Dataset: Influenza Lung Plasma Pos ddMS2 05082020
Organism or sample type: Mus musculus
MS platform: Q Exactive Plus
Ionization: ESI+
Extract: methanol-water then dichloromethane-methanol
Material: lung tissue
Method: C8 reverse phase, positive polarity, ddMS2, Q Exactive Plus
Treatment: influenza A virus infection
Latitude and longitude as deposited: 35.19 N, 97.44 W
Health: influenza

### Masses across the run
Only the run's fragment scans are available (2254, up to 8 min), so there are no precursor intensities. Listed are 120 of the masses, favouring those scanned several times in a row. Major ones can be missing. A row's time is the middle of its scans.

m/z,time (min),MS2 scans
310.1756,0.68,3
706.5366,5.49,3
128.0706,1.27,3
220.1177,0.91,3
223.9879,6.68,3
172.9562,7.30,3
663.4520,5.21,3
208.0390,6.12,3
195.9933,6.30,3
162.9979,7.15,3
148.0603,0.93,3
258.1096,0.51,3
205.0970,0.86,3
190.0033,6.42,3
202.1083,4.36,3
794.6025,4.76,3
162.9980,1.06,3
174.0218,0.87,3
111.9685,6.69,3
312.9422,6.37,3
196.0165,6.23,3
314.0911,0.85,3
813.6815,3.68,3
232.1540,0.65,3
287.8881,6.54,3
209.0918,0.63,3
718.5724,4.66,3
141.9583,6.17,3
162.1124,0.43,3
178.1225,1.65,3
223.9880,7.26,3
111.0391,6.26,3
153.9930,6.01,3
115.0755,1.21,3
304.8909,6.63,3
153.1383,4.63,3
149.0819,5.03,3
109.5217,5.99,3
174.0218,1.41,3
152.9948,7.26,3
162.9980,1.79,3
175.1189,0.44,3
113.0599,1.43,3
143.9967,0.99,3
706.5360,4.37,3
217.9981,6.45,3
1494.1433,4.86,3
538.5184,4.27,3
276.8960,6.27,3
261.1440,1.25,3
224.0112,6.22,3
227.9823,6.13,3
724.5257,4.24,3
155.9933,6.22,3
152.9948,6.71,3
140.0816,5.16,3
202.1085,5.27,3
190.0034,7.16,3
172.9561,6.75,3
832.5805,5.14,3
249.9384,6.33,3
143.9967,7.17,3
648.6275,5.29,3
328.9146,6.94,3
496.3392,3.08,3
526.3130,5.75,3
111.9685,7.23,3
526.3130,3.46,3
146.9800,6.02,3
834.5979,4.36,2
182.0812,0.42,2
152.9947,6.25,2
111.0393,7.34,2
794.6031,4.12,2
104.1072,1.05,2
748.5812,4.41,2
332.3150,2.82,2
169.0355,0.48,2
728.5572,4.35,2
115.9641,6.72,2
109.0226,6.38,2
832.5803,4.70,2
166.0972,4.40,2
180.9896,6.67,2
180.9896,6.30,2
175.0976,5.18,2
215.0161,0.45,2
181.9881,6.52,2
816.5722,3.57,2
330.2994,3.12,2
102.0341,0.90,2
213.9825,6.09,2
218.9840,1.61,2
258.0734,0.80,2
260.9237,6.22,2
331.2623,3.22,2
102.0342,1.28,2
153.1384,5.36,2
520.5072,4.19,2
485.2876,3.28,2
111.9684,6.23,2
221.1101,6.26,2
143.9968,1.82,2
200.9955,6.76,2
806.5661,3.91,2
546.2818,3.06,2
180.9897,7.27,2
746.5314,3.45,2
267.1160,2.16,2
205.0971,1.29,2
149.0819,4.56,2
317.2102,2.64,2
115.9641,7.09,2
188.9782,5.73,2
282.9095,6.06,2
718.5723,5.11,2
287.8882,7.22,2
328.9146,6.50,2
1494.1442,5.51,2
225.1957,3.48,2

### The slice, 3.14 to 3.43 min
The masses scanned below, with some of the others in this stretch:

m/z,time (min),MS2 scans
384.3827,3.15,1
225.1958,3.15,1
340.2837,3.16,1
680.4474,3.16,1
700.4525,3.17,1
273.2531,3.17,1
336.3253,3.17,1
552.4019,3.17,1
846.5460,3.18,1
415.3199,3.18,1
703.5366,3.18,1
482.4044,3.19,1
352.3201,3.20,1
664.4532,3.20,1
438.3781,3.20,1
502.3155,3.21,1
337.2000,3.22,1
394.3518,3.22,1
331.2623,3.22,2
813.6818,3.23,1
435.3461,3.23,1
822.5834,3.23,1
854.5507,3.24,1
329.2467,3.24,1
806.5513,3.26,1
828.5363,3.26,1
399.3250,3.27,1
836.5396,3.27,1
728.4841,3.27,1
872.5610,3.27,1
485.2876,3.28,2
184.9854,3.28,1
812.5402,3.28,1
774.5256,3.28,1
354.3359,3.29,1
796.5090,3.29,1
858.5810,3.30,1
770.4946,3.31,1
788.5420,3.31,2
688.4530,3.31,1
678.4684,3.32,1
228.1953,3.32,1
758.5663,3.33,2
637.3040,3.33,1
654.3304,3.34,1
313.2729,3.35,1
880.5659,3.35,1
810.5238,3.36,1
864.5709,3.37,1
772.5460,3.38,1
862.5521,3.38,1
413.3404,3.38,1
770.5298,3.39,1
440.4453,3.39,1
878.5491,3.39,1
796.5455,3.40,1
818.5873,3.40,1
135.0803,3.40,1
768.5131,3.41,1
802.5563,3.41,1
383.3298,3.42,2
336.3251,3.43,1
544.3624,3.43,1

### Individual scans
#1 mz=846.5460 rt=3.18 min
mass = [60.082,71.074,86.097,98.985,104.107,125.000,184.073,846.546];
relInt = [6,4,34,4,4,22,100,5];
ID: Tentatively the lipid PC 36:4;O4 (C44H80NO12P, [M+H]+). Confidence 0.51.
Peak formulas, by exact mass: m/z 60.082 C3H10N+; m/z 86.097 C5H12N+; m/z 125.000 C2H6O4P+; m/z 184.073 C5H15NO4P+; m/z 846.546 C44H81NO12P+ precursor

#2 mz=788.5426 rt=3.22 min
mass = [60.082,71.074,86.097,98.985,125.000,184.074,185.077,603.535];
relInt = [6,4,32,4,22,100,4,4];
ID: Probably PS 36:2, C42H78NO10P, as [M+H]+. Confidence 0.85.
Peak formulas, by exact mass: m/z 60.082 C3H10N+; m/z 86.097 C5H12N+; m/z 125.000 C2H6O4P+; m/z 184.074 C5H15NO4P+; m/z 603.535 C39H71O4+

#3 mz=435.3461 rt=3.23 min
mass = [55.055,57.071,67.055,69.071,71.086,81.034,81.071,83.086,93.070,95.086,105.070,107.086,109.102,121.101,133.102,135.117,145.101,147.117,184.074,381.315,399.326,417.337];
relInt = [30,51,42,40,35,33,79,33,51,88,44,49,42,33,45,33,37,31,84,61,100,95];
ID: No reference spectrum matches. No confident formula. Losses from the precursor: H2O to 417.337. Small ions: 147.117 C11H15+, 145.101 C11H13+, 135.117 C10H15+, 133.102 C10H13+, 121.101 C9H13+, 109.102 C8H13+, 107.086 C8H11+, 105.070 C8H9+, 95.086 C7H11+, 93.070 C7H9+, 83.086 C6H11+, 81.071 C6H9+, 81.034 C5H5O+, 71.086 C5H11+, 69.071 C5H9+, 67.055 C5H7+, 57.071 C4H9+, 55.055 C4H7+.

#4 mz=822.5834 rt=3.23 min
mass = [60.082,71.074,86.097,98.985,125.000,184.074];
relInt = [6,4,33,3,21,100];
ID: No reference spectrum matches. No confident formula. Small ions: 86.097 C5H12N+, 60.082 C3H10N+.

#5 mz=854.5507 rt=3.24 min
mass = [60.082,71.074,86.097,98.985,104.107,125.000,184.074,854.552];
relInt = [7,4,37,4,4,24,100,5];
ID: Tentatively the lipid PC 38:6;O3 (C46H80NO11P, [M+H]+). Confidence 0.64.
Peak formulas, by exact mass: m/z 60.082 C3H10N+; m/z 86.097 C5H12N+; m/z 125.000 C2H6O4P+; m/z 184.074 C5H15NO4P+; m/z 854.552 C46H81NO11P+ precursor

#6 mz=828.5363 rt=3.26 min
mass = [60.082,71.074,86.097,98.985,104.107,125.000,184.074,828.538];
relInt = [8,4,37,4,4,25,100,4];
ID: Appears at about the same time as scan 1, and the two masses fit one molecule, C44H80NO12P, as [M+H]+ there and [M+H-H2O]+ here. Going by this scan only: Composition C42H80NNaO11P+; not identified further. Confidence 0.93. Likely class: Glycerophospholipids. Another ion of the same compound would help confirm this.
Peak formulas, by exact mass: m/z 60.082 C3H10N+; m/z 86.097 C5H12N+; m/z 828.538 C42H80NNaO11P+ precursor

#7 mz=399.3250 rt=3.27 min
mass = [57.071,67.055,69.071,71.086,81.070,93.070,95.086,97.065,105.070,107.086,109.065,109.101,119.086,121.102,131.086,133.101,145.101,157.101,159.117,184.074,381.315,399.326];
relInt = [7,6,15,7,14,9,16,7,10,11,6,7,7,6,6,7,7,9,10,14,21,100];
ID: Formula only (level 4): ion C27H43O2+; adduct uncertain.
Peak formulas, by exact mass: m/z 57.071 C4H9+; m/z 67.055 C5H7+; m/z 69.071 C5H9+; m/z 71.086 C5H11+; m/z 81.070 C6H9+; m/z 93.070 C7H9+; m/z 95.086 C7H11+; m/z 97.065 C6H9O+; m/z 105.070 C8H9+; m/z 107.086 C8H11+; m/z 109.065 C7H9O+; m/z 109.101 C8H13+; m/z 119.086 C9H11+; m/z 121.102 C9H13+; m/z 131.086 C10H11+; m/z 133.101 C10H13+; m/z 145.101 C11H13+; m/z 157.101 C12H13+; m/z 159.117 C12H15+; m/z 381.315 C27H41O+ loss of H2O; m/z 399.326 C27H43O2+ precursor

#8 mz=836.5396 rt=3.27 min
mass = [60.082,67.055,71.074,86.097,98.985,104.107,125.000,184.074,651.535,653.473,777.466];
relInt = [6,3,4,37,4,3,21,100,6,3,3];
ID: Comes out with scan 5, and the two masses fit one molecule, C46H80NO11P, as [M+H]+ there and [M+H-H2O]+ here. That would make the ion C46H79NO10P+.
Peak formulas, by exact mass: m/z 60.082 C3H10N+; m/z 86.097 C5H12N+; m/z 125.000 C2H6O4P+; m/z 184.074 C5H15NO4P+

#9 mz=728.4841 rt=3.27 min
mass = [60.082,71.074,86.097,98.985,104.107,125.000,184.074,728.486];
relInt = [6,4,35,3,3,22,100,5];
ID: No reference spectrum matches. Tentative formulas, best first: C39H71NO9P+, score 0.61. If right, neutral C39H70NO9P, [M+H]+. Assuming C39H71NO9P+: assigned product ions: 184.074 C5H15NO4P+, 125.000 C2H6O4P+, 86.097 C5H12N+, 60.082 C3H10N+.

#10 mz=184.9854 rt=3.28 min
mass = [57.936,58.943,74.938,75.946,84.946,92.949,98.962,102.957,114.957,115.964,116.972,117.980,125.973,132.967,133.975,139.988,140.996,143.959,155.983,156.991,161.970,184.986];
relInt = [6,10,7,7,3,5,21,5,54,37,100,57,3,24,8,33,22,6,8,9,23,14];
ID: Likely inorganic or metal-containing ion. Confidence 0.80.

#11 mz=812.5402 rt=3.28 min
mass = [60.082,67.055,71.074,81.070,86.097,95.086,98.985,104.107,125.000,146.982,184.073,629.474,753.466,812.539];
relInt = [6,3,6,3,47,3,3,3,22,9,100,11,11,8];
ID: Likely formula C44H78NO10P ([M+H]+, ion C44H79NO10P+). Confidence 0.73. Likely class: Glycerophospholipids.
Peak formulas, by exact mass: m/z 60.082 C3H10N+; m/z 86.097 C5H12N+; m/z 125.000 C2H6O4P+; m/z 184.073 C5H15NO4P+; m/z 812.539 C44H79NO10P+ precursor

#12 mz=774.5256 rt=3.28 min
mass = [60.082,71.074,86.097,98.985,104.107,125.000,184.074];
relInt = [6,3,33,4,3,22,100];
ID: Best ion formula, uncertain: C39H78NNaO10P+. Another ion of the same compound would help confirm this. Confidence 0.54.
Peak formulas, by exact mass: m/z 60.082 C3H10N+; m/z 86.097 C5H12N+

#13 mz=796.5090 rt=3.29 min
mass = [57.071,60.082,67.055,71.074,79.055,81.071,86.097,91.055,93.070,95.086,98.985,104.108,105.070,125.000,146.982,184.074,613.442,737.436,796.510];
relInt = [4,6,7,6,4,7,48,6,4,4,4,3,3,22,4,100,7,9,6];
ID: Best ion formula, uncertain: C41H76NNaO10P+. Another ion of the same compound would help confirm this. Confidence 0.86.
Peak formulas, by exact mass: m/z 60.082 C3H10N+; m/z 67.055 C5H7+; m/z 79.055 C6H7+; m/z 81.071 C6H9+; m/z 86.097 C5H12N+; m/z 91.055 C7H7+; m/z 93.070 C7H9+; m/z 95.086 C7H11+; m/z 146.982 C2H5NaO4P+; m/z 613.442 C38H62O4P+; m/z 737.436 C38H67NaO10P+ loss of C3H9N; m/z 796.510 C41H76NNaO10P+ precursor

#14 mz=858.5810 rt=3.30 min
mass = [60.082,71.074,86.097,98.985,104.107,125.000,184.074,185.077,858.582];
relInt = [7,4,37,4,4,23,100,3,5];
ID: Best ion formula, uncertain: C46H85NO11P+. Confidence 0.80. Likely class: Glycerophospholipids.
Peak formulas, by exact mass: m/z 60.082 C3H10N+; m/z 86.097 C5H12N+; m/z 98.985 H4O4P+; m/z 125.000 C2H6O4P+; m/z 184.074 C5H15NO4P+; m/z 858.582 C46H85NO11P+ precursor

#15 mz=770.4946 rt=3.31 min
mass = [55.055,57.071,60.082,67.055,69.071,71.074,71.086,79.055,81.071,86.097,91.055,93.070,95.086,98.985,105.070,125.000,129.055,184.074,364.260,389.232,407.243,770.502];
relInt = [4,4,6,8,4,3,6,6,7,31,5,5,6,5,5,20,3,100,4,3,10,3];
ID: Tentatively the lipid PS 35:4 (C41H72NO10P, [M+H]+). The call may need more than this one scan. Confidence 0.53.
Peak formulas, by exact mass: m/z 60.082 C3H10N+; m/z 67.055 C5H7+; m/z 71.086 C5H11+; m/z 79.055 C6H7+; m/z 81.071 C6H9+; m/z 86.097 C5H12N+; m/z 91.055 C7H7+; m/z 93.070 C7H9+; m/z 95.086 C7H11+; m/z 98.985 H4O4P+; m/z 105.070 C8H9+; m/z 125.000 C2H6O4P+; m/z 184.074 C5H15NO4P+; m/z 407.243 C23H35O6+; m/z 770.502 C41H73NO10P+ precursor

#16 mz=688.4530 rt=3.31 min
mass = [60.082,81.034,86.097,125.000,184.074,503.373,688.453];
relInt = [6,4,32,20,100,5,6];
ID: Best ion formula, uncertain: C36H67NO9P+. Confidence 0.88. Likely class: Glycerophospholipids.
Peak formulas, by exact mass: m/z 60.082 C3H10N+; m/z 81.034 C5H5O+; m/z 86.097 C5H12N+; m/z 125.000 C2H6O4P+; m/z 184.074 C5H15NO4P+; m/z 503.373 C31H51O5+; m/z 688.453 C36H67NO9P+ precursor

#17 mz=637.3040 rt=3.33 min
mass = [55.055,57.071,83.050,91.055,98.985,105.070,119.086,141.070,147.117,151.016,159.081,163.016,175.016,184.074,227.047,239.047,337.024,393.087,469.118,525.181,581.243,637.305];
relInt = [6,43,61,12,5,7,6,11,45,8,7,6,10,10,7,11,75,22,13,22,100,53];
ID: Best ion formula, uncertain: C33H51O8P2+. Confidence 0.66.
Peak formulas, by exact mass: m/z 55.055 C4H7+; m/z 57.071 C4H9+; m/z 83.050 C5H7O+; m/z 91.055 C7H7+; m/z 98.985 H4O4P+; m/z 105.070 C8H9+; m/z 119.086 C9H11+; m/z 141.070 C11H9+; m/z 147.117 C11H15+; m/z 151.016 C4H8O4P+; m/z 159.081 C11H11O+; m/z 163.016 C5H8O4P+; m/z 175.016 C6H8O4P+; m/z 227.047 C10H12O4P+; m/z 239.047 C11H12O4P+; m/z 337.024 C11H15O8P2+; m/z 393.087 C15H23O8P2+; m/z 469.118 C21H27O8P2+; m/z 525.181 C25H35O8P2+; m/z 581.243 C29H43O8P2+ loss of C4H8; m/z 637.305 C33H51O8P2+ precursor

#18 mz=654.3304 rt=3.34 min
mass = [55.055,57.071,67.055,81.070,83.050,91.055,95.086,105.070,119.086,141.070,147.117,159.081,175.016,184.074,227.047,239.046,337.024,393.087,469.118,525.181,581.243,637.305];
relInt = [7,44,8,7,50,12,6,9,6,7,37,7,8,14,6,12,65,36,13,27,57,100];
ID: [M+NH4]+ of C33H50O8P2; best candidate, uncertain: CC(C)(C)c1ccc(OP2(=O)OCC3(CO2)COP(=O)(Oc2ccc(C(C)(C)C)cc2C(C)(C)C)OC3)c(C(C)(C)C)c1. Confidence 0.50.
Chance of each structure for C33H50O8P2 [M+NH4]+: CC(C)(C)c1ccc(OP2(=O)OCC3(CO2)COP(=O)(Oc2ccc(C(C)(C)C)cc2C(C)(C)C)OC3)c(C(C)(C)C)c1: 0.50; other: 0.50
Peak formulas, by exact mass: m/z 55.055 C4H7+; m/z 57.071 C4H9+; m/z 67.055 C5H7+; m/z 81.070 C6H9+; m/z 83.050 C5H7O+; m/z 91.055 C7H7+; m/z 95.086 C7H11+; m/z 105.070 C8H9+; m/z 119.086 C9H11+; m/z 141.070 C11H9+; m/z 147.117 C11H15+; m/z 159.081 C11H11O+; m/z 175.016 C6H8O4P+; m/z 184.074 C5H15NO4P+; m/z 227.047 C10H12O4P+; m/z 239.046 C4H17O7P2+; m/z 337.024 C11H15O8P2+; m/z 393.087 C15H23O8P2+; m/z 469.118 C21H27O8P2+; m/z 525.181 C25H35O8P2+; m/z 581.243 C29H43O8P2+ loss of C4H11N; m/z 637.305 C33H51O8P2+ loss of NH3

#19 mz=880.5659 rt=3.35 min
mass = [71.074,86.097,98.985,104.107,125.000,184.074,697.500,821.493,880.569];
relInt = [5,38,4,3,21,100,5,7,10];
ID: Best ion formula, uncertain: C46H84NNaO11P+. Confidence 0.77. Likely class: Glycerophospholipids. Another ion of the same compound would help confirm this.
Peak formulas, by exact mass: m/z 86.097 C5H12N+; m/z 697.500 C43H70O5P+; m/z 880.569 C46H84NNaO11P+ precursor

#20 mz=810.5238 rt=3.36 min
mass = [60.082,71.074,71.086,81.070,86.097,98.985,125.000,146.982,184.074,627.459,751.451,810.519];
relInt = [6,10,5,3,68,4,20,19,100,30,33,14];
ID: Elutes with scan 2, and together they fit one molecule, C42H78NO10P, as [M+H]+ there and [M+Na]+ here. That would make the ion C42H78NNaO10P+.
Peak formulas, by exact mass: m/z 60.082 C3H10N+; m/z 71.086 C5H11+; m/z 86.097 C5H12N+; m/z 146.982 C2H5NaO4P+; m/z 627.459 C39H64O4P+

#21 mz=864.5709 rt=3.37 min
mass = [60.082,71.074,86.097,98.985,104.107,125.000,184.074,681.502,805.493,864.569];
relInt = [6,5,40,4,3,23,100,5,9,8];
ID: Best ion formula, uncertain: C46H84NNaO10P+. Another ion of the same compound would help confirm this. Confidence 0.88.
Peak formulas, by exact mass: m/z 60.082 C3H10N+; m/z 86.097 C5H12N+; m/z 864.569 C46H84NNaO10P+ precursor

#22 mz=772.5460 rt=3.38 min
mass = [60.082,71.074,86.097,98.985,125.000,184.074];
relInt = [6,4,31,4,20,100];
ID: Probably PC 34:3;O, C42H78NO9P, as [M+H]+. Confidence 0.86.
Peak formulas, by exact mass: m/z 60.082 C3H10N+; m/z 86.097 C5H12N+; m/z 125.000 C2H6O4P+; m/z 184.074 C5H15NO4P+

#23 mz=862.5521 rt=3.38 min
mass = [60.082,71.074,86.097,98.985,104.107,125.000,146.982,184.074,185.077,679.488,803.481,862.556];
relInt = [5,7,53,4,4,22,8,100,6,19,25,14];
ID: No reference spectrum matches. No confident formula. Losses from the precursor: C3H9N to 803.481. Small ions: 86.097 C5H12N+, 60.082 C3H10N+.

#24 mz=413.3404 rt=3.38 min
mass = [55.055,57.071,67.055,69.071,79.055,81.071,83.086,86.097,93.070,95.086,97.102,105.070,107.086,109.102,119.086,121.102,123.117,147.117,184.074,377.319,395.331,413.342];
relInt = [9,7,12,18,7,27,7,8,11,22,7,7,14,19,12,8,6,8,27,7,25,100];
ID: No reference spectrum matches. No confident formula. Losses from the precursor: H2O to 395.331. Small ions: 147.117 C11H15+, 123.117 C9H15+, 121.102 C9H13+, 119.086 C9H11+, 109.102 C8H13+, 107.086 C8H11+, 105.070 C8H9+, 97.102 C7H13+, 95.086 C7H11+, 93.070 C7H9+, 86.097 C5H12N+, 83.086 C6H11+, 81.071 C6H9+, 79.055 C6H7+, 69.071 C5H9+, 67.055 C5H7+, 57.071 C4H9+, 55.055 C4H7+.

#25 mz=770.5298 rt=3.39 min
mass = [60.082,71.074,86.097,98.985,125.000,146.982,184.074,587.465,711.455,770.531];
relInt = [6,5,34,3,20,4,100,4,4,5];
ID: Comes out with scan 2, and together they fit one molecule, C42H78NO10P, as [M+H]+ there and [M+H-H2O]+ here. Going by this scan only: Tentatively the lipid PC 34:4;O (C42H76NO9P, [M+H]+). Confidence 0.69.
Peak formulas, by exact mass: m/z 60.082 C3H10N+; m/z 86.097 C5H12N+; m/z 125.000 C2H6O4P+; m/z 184.074 C5H15NO4P+; m/z 770.531 C42H77NO9P+ precursor

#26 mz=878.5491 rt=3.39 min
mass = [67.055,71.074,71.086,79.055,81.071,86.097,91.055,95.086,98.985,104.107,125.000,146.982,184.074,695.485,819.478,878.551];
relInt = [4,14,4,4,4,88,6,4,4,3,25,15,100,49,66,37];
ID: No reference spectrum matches. No confident formula. Losses from the precursor: C3H9N to 819.478. Small ions: 91.055 C7H7+, 86.097 C5H12N+.

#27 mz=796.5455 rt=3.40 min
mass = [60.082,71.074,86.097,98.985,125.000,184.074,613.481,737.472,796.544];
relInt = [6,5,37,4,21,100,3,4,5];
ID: Likely formula C44H78NO9P ([M+H]+, ion C44H79NO9P+). Confidence 0.81. Likely class: Glycerophospholipids.
Peak formulas, by exact mass: m/z 60.082 C3H10N+; m/z 86.097 C5H12N+; m/z 125.000 C2H6O4P+; m/z 184.074 C5H15NO4P+; m/z 796.544 C44H79NO9P+ precursor

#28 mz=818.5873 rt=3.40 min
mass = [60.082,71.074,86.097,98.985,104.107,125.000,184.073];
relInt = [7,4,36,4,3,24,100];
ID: Tentatively the lipid PC 36:2;O2 (C44H84NO10P, [M+H]+). Confidence 0.68.
Peak formulas, by exact mass: m/z 60.082 C3H10N+; m/z 86.097 C5H12N+; m/z 125.000 C2H6O4P+; m/z 184.073 C5H15NO4P+

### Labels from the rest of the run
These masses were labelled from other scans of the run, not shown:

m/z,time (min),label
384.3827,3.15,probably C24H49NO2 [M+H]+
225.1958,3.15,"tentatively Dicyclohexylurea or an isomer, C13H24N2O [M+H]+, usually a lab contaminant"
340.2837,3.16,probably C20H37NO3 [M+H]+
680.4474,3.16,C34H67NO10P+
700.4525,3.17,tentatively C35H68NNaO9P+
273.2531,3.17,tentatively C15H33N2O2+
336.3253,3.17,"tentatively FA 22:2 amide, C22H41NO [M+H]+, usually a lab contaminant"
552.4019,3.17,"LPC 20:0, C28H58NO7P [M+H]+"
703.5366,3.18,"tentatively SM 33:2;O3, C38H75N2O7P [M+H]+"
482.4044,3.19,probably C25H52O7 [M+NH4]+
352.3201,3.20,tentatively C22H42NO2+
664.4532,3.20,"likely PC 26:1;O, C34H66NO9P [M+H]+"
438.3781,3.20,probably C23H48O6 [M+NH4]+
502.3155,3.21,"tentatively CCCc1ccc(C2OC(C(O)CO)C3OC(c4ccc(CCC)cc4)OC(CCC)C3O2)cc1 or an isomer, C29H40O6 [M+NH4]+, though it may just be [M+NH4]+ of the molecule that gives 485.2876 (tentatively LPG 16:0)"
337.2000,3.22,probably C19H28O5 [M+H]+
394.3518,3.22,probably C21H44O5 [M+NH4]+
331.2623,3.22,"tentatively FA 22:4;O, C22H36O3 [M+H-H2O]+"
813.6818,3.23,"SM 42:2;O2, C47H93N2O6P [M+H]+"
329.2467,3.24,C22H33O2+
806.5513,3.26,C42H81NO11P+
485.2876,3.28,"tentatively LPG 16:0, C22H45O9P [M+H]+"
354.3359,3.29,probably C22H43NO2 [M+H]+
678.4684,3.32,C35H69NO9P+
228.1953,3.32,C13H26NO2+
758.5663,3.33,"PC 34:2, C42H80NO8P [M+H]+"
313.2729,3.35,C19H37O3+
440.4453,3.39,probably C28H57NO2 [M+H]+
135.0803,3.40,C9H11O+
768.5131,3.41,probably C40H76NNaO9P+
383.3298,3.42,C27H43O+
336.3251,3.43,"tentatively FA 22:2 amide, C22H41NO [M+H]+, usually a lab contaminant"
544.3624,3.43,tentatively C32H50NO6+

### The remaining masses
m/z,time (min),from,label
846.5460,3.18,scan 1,"tentatively PC 36:4;O4, C44H80NO12P [M+H]+"
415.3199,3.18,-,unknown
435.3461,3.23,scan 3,unknown
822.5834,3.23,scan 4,unknown
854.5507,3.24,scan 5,"tentatively PC 38:6;O3, C46H80NO11P [M+H]+"
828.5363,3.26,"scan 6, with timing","probably C42H80NNaO11P+, though it may just be [M+H-H2O]+ of the molecule that gives 846.5460 (tentatively PC 36:4;O4)"
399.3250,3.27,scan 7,C27H43O2+
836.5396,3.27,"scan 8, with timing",probably [M+H-H2O]+ of the molecule that gives 854.5507 (tentatively PC 38:6;O3)
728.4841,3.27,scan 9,unknown
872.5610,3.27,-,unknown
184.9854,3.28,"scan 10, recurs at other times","probably an inorganic or metal-containing ion (perhaps background, or a peak's tail)"
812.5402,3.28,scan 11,probably C44H78NO10P [M+H]+
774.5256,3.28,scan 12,tentatively C39H78NNaO10P+
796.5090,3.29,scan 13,tentatively C41H76NNaO10P+
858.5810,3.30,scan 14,tentatively C46H85NO11P+
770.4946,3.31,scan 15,"tentatively PS 35:4, C41H72NO10P [M+H]+"
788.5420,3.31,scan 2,"likely PS 36:2, C42H78NO10P [M+H]+"
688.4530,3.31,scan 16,tentatively C36H67NO9P+
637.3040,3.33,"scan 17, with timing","probably [M+H]+ of the molecule that gives 654.3304 (C33H50O8P2), usually a lab contaminant"
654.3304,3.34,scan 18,"tentatively CC(C)(C)c1ccc(OP2(=O)OCC3(CO2)COP(=O)(Oc2ccc(C(C)(C)C)cc2C(C)(C)C)OC3)c(C(C)(C)C)c1, C33H50O8P2 [M+NH4]+, usually a lab contaminant"
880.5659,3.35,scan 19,tentatively C46H84NNaO11P+
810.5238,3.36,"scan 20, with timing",probably [M+Na]+ of the molecule that gives 788.5420 (likely PS 36:2)
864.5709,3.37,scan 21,tentatively C46H84NNaO10P+
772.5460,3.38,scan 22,"likely PC 34:3;O, C42H78NO9P [M+H]+"
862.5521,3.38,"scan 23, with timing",probably [M+2Na-H]+ of the molecule that gives 818.5873 (tentatively PC 36:2;O2)
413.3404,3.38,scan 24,unknown
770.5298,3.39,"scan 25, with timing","tentatively PC 34:4;O, C42H76NO9P [M+H]+, though it may just be [M+H-H2O]+ of the molecule that gives 788.5420 (likely PS 36:2)"
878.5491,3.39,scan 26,unknown
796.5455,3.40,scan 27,probably C44H78NO9P [M+H]+
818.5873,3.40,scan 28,"tentatively PC 36:2;O2, C44H84NO10P [M+H]+"
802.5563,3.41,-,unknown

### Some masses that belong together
- At 3.24 min, 2 masses probably come from one molecule, tentatively PC 38:6;O3 (C46H80NO11P): 854.5507 [M+H]+ and 836.5396 [M+H-H2O]+.
- At 3.31 min, 2 masses probably come from one molecule, likely PS 36:2 (C42H78NO10P): 788.5420 [M+H]+ and 810.5238 [M+Na]+.
- At 3.34 min, 2 masses probably come from one molecule, tentatively CC(C)(C)c1ccc(OP2(=O)OCC3(CO2)COP(=O)(Oc2ccc(C(C)(C)C)cc2C(C)(C)C)OC3)c(C(C)(C)C)c1 (C33H50O8P2), usually a lab contaminant: 654.3304 [M+NH4]+ and 637.3040 [M+H]+.
- At 3.40 min, 2 masses probably come from one molecule, tentatively PC 36:2;O2 (C44H84NO10P): 818.5873 [M+H]+ and 862.5521 [M+2Na-H]+.